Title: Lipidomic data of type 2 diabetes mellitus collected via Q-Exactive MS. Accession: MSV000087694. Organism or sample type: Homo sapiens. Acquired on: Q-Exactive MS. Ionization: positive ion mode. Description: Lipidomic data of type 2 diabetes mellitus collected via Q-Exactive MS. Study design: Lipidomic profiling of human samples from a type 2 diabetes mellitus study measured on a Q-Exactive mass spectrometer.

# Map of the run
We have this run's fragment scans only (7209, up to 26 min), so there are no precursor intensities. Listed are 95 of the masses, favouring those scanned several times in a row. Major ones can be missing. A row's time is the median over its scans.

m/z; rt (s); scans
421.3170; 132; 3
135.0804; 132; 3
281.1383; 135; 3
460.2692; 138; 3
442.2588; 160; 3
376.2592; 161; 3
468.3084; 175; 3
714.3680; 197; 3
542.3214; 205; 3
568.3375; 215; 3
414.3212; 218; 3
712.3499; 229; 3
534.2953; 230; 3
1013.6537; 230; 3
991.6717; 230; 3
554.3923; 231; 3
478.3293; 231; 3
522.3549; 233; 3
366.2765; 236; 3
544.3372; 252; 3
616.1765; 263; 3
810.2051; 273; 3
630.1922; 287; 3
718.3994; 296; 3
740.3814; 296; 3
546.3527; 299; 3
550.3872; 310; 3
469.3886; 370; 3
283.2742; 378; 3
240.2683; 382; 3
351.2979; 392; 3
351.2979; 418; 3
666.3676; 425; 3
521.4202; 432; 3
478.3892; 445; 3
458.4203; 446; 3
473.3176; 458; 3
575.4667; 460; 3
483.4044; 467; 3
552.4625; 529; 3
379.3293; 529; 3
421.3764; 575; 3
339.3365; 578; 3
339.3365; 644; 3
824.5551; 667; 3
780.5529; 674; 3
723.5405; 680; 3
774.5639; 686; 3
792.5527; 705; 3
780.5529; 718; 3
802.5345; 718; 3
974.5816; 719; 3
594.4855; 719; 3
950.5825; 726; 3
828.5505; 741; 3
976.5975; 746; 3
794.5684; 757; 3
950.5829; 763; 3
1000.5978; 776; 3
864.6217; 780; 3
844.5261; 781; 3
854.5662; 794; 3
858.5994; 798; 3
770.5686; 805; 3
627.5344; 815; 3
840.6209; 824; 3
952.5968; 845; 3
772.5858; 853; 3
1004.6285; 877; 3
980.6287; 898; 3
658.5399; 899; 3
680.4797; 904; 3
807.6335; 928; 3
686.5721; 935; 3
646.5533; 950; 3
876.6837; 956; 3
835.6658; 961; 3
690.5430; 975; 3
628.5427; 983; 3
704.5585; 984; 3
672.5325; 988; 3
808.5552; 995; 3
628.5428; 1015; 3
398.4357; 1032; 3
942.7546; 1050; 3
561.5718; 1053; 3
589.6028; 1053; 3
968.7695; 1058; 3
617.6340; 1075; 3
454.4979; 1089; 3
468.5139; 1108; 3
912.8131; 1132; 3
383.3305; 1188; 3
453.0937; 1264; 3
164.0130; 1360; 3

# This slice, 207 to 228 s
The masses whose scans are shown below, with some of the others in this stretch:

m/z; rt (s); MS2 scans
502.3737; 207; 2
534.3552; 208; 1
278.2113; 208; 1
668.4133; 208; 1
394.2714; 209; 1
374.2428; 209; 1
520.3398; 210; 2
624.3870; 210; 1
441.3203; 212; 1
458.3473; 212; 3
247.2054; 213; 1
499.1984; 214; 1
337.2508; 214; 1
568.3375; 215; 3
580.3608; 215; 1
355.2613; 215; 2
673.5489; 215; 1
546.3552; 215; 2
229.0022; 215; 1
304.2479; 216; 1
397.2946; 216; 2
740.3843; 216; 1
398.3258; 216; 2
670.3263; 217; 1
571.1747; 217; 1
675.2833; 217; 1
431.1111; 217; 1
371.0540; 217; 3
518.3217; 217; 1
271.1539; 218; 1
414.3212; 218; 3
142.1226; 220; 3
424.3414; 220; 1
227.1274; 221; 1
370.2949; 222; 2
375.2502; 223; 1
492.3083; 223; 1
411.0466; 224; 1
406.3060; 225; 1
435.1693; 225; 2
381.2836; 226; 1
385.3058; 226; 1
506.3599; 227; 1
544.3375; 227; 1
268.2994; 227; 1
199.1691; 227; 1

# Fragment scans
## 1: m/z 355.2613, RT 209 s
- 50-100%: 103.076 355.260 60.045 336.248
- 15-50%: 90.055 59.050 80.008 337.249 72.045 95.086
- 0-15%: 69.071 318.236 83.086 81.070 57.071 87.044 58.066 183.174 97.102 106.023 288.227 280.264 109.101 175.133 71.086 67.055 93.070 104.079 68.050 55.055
Best ion formula, uncertain: C19H35N2O4+.
Peak assignments:
355.260: C19H35N2O4+ (precursor)
280.264: C18H34NO+
183.174: C12H23O+
175.133: C9H19O3+
109.101: C8H13+
103.076: C5H11O2+
97.102: C7H13+
95.086: C7H11+
93.070: C7H9+
90.055: C3H8NO2+
87.044: C4H7O2+
83.086: C6H11+
81.070: C6H9+
72.045: C3H6NO+
71.086: C5H11+
69.071: C5H9+
68.050: C4H6N+
67.055: C5H7+
60.045: C2H6NO+
59.050: C3H7O+
58.066: C3H8N+
57.071: C4H9+
55.055: C4H7+

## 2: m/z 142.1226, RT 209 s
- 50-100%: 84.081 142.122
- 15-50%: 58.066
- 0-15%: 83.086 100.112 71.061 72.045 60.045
Ion C8H16NO+, likely [M+H]+ of C8H15NO; structure open.
Peak assignments:
142.122: C8H16NO+ (precursor)
100.112: C6H14N+
84.081: C5H10N+
83.086: C6H11+
72.045: C3H6NO+
60.045: C2H6NO+
58.066: C3H8N+

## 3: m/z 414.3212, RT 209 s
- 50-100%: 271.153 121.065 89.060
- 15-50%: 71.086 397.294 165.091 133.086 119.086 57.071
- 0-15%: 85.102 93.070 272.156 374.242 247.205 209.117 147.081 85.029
Composition C23H44NO5+; not identified further.
Peak assignments:
165.091: C10H13O2+
147.081: C10H11O+
121.065: C8H9O+
119.086: C9H11+
93.070: C7H9+
85.102: C6H13+
85.029: C4H5O2+
71.086: C5H11+
57.071: C4H9+

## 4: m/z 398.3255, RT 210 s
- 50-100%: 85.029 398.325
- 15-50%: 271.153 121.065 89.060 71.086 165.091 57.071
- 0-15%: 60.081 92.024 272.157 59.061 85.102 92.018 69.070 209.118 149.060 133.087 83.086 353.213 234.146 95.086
Best ion formula, uncertain: C23H44NO4+.
Peak assignments:
398.325: C23H44NO4+ (precursor)
209.118: C12H17O3+
165.091: C10H13O2+
149.060: C9H9O2+
121.065: C8H9O+
95.086: C7H11+
85.102: C6H13+
85.029: C4H5O2+
83.086: C6H11+
71.086: C5H11+
69.070: C5H9+
60.081: C3H10N+
57.071: C4H9+

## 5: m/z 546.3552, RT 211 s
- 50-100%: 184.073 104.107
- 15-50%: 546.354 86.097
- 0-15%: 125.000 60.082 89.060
LPC 20:3, C28H52NO7P, [M+H]+; lysophosphatidylcholine by its class-specific fragments.
Peak assignments:
546.354: C28H53NO7P+ (precursor)
184.073: C5H15NO4P+
125.000: C2H6O4P+
104.107: C5H14NO+
86.097: C5H12N+
60.082: C3H10N+

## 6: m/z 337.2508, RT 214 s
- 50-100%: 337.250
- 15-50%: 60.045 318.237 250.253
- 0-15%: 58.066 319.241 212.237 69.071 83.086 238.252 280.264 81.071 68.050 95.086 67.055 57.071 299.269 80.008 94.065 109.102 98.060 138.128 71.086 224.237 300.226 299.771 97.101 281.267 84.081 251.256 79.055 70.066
Best ion formula, uncertain: C17H38O4P+. Possibly formed in the source.

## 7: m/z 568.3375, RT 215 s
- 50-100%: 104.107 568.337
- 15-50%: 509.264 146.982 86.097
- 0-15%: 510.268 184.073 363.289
Comes out with scan 5, and together they fit one molecule, C28H52NO7P, as [M+H]+ there and [M+Na]+ here. Tentatively the lipid LPC 20:3 (C28H52NO7P, [M+Na]+).
Peak assignments:
568.337: C28H52NNaO7P+ (precursor)
146.982: C2H5NaO4P+
104.107: C5H14NO+
86.097: C5H12N+

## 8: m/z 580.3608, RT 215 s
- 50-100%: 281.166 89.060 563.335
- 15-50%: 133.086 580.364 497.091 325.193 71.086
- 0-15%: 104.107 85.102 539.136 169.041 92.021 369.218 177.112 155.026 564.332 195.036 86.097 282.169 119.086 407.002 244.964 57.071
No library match. No confident formula. Fragments with one fitting formula: 133.086 C6H13O3+, 104.107 C5H14NO+, 89.060 C4H9O2+, 86.097 C5H12N+, 85.102 C6H13+, 71.086 C5H11+. Often a marker: 133.086 (polyethylene glycol unit), 89.060 (polyethylene glycol unit); isomers are possible.

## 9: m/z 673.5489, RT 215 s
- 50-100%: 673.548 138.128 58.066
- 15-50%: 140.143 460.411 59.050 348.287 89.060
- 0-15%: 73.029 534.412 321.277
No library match. No confident formula. Fragments with one fitting formula: 138.128 C9H16N+, 89.060 C4H9O2+, 73.029 C3H5O2+. Often a marker: 89.060 (polyethylene glycol unit); isomers are possible.

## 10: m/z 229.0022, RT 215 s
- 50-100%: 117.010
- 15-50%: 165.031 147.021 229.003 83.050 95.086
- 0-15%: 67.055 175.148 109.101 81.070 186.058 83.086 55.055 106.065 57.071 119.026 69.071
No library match. Formula candidates: C5H11O6P2+ 0.53. Top candidate: [M+H]+ of C5H10O6P2. Under C5H11O6P2+: peaks explained: 147.021 C5H8O3P+, 83.050 C5H7O+, 69.071 C5H9+, 67.055 C5H7+, 57.071 C4H9+, 55.055 C4H7+.

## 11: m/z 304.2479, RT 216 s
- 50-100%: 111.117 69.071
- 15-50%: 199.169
Likely 2,2,4-Trimethyl-1,3-pentadienol diisobutyrate, CC(C)C(=O)OCC(C)(C)C(OC(=O)C(C)C)C(C)C (C16H30O4, [M+NH4]+). Likely class: Carboxylic acids and derivatives.
Peak assignments:
199.169: C12H23O2+
111.117: C8H15+
69.071: C5H9+
Structure candidates for C16H30O4 [M+NH4]+, most likely first:
2,2,4-Trimethyl-1,3-pentadienol diisobutyrate, CC(C)C(=O)OCC(C)(C)C(OC(=O)C(C)C)C(C)C, p=87%
(3-butanoyloxy-2,2,4-trimethylpentyl) butanoate, CCCC(=O)OCC(C)(C)C(OC(=O)CCC)C(C)C, p=4%
other, p=9%

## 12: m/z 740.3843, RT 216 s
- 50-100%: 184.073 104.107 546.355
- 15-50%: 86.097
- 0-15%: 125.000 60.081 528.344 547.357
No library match. No confident formula. Fragments with one fitting formula: 104.107 C5H14NO+, 86.097 C5H12N+. Often a marker: 104.107 (choline); isomers are possible.

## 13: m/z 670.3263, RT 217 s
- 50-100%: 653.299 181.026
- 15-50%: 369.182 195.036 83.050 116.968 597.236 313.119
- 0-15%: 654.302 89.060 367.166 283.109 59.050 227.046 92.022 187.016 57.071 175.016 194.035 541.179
Ion C33H54NO9P2+, likely [M+NH4]+ of C33H50O9P2; structure open.

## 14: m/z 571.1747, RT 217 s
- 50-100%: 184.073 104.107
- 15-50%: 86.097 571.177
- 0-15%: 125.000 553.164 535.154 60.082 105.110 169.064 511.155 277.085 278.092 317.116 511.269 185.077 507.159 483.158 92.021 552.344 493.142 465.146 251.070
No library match. No confident formula. Fragments with one fitting formula: 104.107 C5H14NO+, 86.097 C5H12N+. Often a marker: 104.107 (choline); isomers are possible.

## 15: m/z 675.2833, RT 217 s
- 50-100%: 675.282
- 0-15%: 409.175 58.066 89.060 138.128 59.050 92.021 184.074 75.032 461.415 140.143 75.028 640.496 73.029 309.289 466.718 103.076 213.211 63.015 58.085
Appears at about the same time as scan 13, and together they fit one molecule, C33H50O9P2, as [M+NH4]+ there and [M+Na]+ here. From this scan alone: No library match. No confident formula. Fragments with one fitting formula: 138.128 C9H16N+, 103.076 C5H11O2+, 89.060 C4H9O2+, 73.029 C3H5O2+. Often a marker: 89.060 (polyethylene glycol unit); isomers are possible.

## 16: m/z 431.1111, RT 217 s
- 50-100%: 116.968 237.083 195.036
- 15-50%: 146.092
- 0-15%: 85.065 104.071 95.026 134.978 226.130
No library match. No confident formula. Fragments with one fitting formula: 104.071 C4H10NO2+, 85.065 C5H9O+.

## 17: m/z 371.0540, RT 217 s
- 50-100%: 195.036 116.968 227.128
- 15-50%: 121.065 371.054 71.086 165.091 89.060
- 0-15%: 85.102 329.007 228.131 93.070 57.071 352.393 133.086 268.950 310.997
Likely metal adduct ion. This scan alone may not settle the call.

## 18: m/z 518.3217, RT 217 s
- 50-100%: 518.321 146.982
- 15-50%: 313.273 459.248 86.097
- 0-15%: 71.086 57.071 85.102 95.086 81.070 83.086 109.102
Likely the lipid LPC 16:0 (C24H50NO7P, [M+Na]+).
Peak assignments:
518.321: C24H50NNaO7P+ (precursor)
146.982: C2H5NaO4P+
109.102: C8H13+
95.086: C7H11+
86.097: C5H12N+
85.102: C6H13+
83.086: C6H11+
81.070: C6H9+
71.086: C5H11+
57.071: C4H9+

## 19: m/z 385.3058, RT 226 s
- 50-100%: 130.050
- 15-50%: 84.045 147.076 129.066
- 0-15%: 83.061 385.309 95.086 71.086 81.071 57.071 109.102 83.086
Putatively Gln-C16:0 (C21H40N2O4, [M+H]+): CCCCCCCCCCCCCCCC(=O)NC(CCC(N)=O)C(=O)O Branching and double-bond position are not determined by this spectrum.
Peak assignments:
385.309: C21H41N2O4+ (precursor)
147.076: C5H11N2O3+
130.050: C5H8NO3+
129.066: C5H9N2O2+
109.102: C8H13+
95.086: C7H11+
84.045: C4H6NO+
83.086: C6H11+
83.061: C4H7N2+
81.071: C6H9+
71.086: C5H11+
57.071: C4H9+

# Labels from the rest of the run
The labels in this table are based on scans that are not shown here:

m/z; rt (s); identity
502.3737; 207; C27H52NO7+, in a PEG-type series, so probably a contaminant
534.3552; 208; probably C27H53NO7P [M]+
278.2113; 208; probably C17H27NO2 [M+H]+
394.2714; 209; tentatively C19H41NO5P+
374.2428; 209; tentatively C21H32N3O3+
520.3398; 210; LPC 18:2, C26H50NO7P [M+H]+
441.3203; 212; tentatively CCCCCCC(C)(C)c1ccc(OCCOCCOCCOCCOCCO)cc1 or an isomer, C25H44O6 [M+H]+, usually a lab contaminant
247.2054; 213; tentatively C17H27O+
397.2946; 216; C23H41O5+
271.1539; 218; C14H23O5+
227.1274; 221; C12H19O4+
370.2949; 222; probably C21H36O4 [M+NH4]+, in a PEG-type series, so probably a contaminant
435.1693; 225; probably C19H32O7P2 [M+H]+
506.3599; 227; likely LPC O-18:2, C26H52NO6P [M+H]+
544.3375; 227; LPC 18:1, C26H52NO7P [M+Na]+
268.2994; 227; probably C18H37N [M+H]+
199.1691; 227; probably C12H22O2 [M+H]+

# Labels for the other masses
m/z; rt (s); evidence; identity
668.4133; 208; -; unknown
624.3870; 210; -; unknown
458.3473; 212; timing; probably [M+NH4]+ of the molecule that gives 441.3203 (tentatively CCCCCCC(C)(C)c1ccc(OCCOCCOCCOCCOCCO)cc1 or an isomer), usually a lab contaminant
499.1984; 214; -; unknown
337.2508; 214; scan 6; tentatively C17H38O4P+
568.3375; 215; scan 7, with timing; probably [M+Na]+ of the molecule that gives 546.3552 (LPC 20:3)
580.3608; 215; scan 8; unknown
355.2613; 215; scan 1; tentatively C19H35N2O4+
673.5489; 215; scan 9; unknown
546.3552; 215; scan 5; LPC 20:3, C28H52NO7P [M+H]+
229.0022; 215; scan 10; unknown
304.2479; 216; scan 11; likely 2,2,4-Trimethyl-1,3-pentadienol diisobutyrate, C16H30O4 [M+NH4]+, usually a lab contaminant
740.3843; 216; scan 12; unknown
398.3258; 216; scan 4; tentatively C23H44NO4+
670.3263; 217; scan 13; probably C33H50O9P2 [M+NH4]+
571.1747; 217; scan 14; unknown
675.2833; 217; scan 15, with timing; probably [M+Na]+ of the molecule that gives 670.3263 (C33H50O9P2)
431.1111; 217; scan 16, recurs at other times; unknown (perhaps background, or a peak's tail)
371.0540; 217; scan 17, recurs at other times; probably a metal adduct ion (perhaps background, or a peak's tail)
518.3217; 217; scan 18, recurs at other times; likely LPC 16:0, C24H50NO7P [M+Na]+ (perhaps background, or a peak's tail)
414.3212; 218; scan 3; C23H44NO5+, in a PEG-type series, so probably a contaminant
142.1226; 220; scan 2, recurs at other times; probably C8H15NO [M+H]+ (perhaps background, or a peak's tail)
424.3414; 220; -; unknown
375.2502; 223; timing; probably [M+Na]+ of the molecule that gives 370.2949 (C21H36O4), in a PEG-type series, so probably a contaminant
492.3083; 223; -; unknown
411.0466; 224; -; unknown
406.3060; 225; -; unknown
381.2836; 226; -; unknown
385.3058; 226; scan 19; putatively Gln-C16:0 or an isomer, C21H40N2O4 [M+H]+

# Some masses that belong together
- At 212 s, 2 masses probably come from one molecule, tentatively CCCCCCC(C)(C)c1ccc(OCCOCCOCCOCCOCCO)cc1 or an isomer (C25H44O6), usually a lab contaminant: 441.3203 [M+H]+ and 458.3473 [M+NH4]+.
- At 215 s, 2 masses probably come from one molecule, LPC 20:3 (C28H52NO7P): 546.3552 [M+H]+ and 568.3375 [M+Na]+.
- At 217 s, 2 masses probably come from one molecule, C33H50O9P2: 670.3263 [M+NH4]+ and 675.2833 [M+Na]+.
- At 222 s, 2 masses probably come from one molecule, C21H36O4, in a PEG-type series, so probably a contaminant: 370.2949 [M+NH4]+ and 375.2502 [M+Na]+.